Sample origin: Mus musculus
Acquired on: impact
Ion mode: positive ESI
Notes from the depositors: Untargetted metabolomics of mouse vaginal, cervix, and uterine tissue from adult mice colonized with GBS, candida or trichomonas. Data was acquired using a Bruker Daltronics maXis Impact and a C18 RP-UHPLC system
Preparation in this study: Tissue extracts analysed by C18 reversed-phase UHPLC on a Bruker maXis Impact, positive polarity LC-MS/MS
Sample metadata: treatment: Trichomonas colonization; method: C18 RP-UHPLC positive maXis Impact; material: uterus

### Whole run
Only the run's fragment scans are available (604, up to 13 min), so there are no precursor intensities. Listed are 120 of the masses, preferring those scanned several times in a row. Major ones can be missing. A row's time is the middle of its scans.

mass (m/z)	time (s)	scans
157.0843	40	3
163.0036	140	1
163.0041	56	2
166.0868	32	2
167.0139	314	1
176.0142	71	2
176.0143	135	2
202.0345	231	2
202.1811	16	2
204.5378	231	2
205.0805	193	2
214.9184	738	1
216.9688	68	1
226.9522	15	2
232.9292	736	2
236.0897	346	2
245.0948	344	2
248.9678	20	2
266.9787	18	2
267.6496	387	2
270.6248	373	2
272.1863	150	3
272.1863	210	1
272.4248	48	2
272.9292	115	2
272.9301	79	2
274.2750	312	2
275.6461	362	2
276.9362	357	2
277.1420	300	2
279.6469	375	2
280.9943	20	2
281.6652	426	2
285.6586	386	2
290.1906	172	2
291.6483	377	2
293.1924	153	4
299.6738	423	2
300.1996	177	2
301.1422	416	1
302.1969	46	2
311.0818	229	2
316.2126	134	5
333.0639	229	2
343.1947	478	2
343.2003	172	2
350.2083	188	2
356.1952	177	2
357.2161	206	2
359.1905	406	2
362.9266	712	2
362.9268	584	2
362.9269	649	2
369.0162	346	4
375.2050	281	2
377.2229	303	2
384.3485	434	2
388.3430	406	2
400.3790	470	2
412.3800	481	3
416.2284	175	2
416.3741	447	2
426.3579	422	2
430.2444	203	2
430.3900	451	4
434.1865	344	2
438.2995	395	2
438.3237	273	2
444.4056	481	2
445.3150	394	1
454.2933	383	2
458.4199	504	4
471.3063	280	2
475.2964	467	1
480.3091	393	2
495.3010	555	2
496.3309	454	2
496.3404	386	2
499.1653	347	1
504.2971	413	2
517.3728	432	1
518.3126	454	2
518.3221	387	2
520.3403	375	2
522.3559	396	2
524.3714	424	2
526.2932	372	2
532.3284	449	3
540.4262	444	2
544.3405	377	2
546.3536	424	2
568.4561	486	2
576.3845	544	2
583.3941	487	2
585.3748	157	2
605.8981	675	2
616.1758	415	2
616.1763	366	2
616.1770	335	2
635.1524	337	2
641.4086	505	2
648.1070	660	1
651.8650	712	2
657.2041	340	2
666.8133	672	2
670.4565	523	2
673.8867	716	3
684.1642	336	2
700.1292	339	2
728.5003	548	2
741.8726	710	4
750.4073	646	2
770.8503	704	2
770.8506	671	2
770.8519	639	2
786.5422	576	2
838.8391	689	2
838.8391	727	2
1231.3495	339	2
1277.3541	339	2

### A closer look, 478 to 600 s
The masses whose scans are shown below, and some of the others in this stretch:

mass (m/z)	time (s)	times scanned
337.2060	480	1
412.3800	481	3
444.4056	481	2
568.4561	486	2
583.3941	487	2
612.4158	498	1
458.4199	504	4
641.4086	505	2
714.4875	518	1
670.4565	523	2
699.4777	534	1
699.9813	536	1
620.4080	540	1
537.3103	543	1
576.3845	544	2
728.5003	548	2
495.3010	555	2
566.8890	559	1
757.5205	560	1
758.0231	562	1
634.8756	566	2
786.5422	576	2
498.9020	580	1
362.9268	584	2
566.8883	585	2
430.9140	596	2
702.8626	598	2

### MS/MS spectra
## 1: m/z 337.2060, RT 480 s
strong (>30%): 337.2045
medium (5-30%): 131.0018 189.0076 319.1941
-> [M+H]+ of C19H29ClN2O; best candidate, uncertain: CN1CCN(CC(c2cccc(Cl)c2)C2(O)CCCCC2)CC1. (p = 0.52).
Candidates for C19H29ClN2O [M+H]+, with the chance of each: CN1CCN(CC(c2cccc(Cl)c2)C2(O)CCCCC2)CC1 0.52; something else 0.48
Annotated peaks: 131.0018 C4H4ClN2O+; 319.1941 C19H28ClN2+; 337.2045 C19H30ClN2O+ (precursor)

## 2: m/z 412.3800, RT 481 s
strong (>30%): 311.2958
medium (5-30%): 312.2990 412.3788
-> Best ion formula, uncertain: C25H50NO3+. (p = 0.74).
Candidates for C25H50NO3 [M]+, with the chance of each: 2-(4-methylmorpholin-4-ium-4-yl)ethyl octadecanoate, CCCCCCCCCCCCCCCCCC(=O)OCC[N+]1(C)CCOCC1 0.24; something else 0.76
Annotated peaks: 311.2958 C20H39O2+; 412.3788 C25H50NO3+ (precursor)

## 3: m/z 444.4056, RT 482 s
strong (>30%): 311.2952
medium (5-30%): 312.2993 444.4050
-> Best ion formula, uncertain: C26H54NO4+. (p = 0.68).
Candidates for C26H54NO4 [M]+, with the chance of each: CCCCCCCCCCCCCCCCCC(=O)OCC[N+](C)(C)CCOCCO (in silico) 0.11; something else 0.89
Annotated peaks: 311.2952 C20H39O2+; 444.4050 C26H54NO4+ (precursor)

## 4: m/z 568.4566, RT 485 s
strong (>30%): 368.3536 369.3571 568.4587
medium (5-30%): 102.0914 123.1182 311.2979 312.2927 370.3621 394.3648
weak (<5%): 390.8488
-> C33H62NO6+; most likely C33H61NO6 as [M+H]+. No structure assigned. (p = 0.88).
Candidates for C33H61NO6 [M+H]+, with the chance of each: CCCCCCCCCCCCCCCCCC(=O)OCCN1C(C)(C)CC(OC(=O)CCC(=O)O)CC1(C)C (in silico) 0.22; something else 0.78
Annotated peaks: 102.0914 C5H12NO+; 123.1182 C9H15+; 311.2979 C20H39O2+; 312.2927 C19H38NO2+; 368.3536 C23H46NO2+; 568.4587 C33H62NO6+ (precursor)

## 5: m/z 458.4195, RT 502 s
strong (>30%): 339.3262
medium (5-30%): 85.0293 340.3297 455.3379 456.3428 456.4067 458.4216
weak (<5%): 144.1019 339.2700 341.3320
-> Formula candidates: C27H56NO4+ 0.68. Under C27H56NO4+: fragment formulas: 339.3262 C22H43O2+, 144.1019 C7H14NO2+, 85.0293 C4H5O2+.

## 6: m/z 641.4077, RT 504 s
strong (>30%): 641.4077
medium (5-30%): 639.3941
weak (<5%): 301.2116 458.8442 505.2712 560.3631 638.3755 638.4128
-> Best ion formula, uncertain: C36H58NaO8+. A better scan would help confirm this.

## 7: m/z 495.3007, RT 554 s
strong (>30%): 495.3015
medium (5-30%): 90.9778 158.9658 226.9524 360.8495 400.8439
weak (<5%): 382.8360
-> Composition C29H45NaO3P+; not identified further. This ion alone may not settle the call.

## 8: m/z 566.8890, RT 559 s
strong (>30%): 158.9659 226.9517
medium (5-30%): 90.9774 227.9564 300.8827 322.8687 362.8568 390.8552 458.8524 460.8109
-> Reads as salt cluster ion. (p = 0.80)

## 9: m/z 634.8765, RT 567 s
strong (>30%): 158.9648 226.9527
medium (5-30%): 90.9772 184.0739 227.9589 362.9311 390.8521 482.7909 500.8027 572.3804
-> Reads as salt cluster ion. (p = 0.80)

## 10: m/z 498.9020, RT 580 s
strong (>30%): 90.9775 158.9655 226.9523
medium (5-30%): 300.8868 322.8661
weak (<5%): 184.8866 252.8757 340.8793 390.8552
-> Reads as salt cluster ion. (p = 0.96)

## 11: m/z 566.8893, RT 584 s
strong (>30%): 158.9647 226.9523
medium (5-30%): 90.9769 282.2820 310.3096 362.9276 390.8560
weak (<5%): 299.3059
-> Reads as salt cluster ion. (p = 0.80)

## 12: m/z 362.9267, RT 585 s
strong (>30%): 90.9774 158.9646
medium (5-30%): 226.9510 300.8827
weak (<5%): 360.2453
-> Reads as salt cluster ion. (p = 0.80)

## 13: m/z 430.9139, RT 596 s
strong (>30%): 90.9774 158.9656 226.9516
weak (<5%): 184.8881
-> Reads as salt cluster ion. (p = 0.80)

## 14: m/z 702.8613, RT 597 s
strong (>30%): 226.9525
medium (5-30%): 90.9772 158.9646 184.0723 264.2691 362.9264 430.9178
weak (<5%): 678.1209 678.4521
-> Reads as salt cluster ion. A better scan would help confirm this. (p = 0.80)

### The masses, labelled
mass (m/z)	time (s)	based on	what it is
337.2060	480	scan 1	tentatively CN1CCN(CC(c2cccc(Cl)c2)C2(O)CCCCC2)CC1, C19H29ClN2O [M+H]+
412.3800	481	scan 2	tentatively C25H50NO3+
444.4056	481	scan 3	tentatively C26H54NO4+
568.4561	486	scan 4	probably C33H61NO6 [M+H]+
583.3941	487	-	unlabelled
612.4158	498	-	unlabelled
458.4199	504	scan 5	unlabelled
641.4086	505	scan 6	tentatively C36H58NaO8+
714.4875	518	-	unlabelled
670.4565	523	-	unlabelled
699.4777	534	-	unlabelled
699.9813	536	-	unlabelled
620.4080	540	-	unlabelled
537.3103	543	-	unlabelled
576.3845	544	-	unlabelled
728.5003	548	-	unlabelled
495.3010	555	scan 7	probably C29H45NaO3P+
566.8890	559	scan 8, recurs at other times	probably a salt cluster ion (perhaps background, or a peak's tail)
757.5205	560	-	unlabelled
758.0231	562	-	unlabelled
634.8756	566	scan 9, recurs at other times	probably a salt cluster ion (perhaps background, or a peak's tail)
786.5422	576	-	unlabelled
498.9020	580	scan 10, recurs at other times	probably a salt cluster ion (perhaps background, or a peak's tail)
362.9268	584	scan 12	probably a salt cluster ion
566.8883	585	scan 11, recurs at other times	probably a salt cluster ion (perhaps background, or a peak's tail)
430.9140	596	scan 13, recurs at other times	probably a salt cluster ion (perhaps background, or a peak's tail)
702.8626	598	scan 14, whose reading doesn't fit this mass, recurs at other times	unlabelled (perhaps background, or a peak's tail)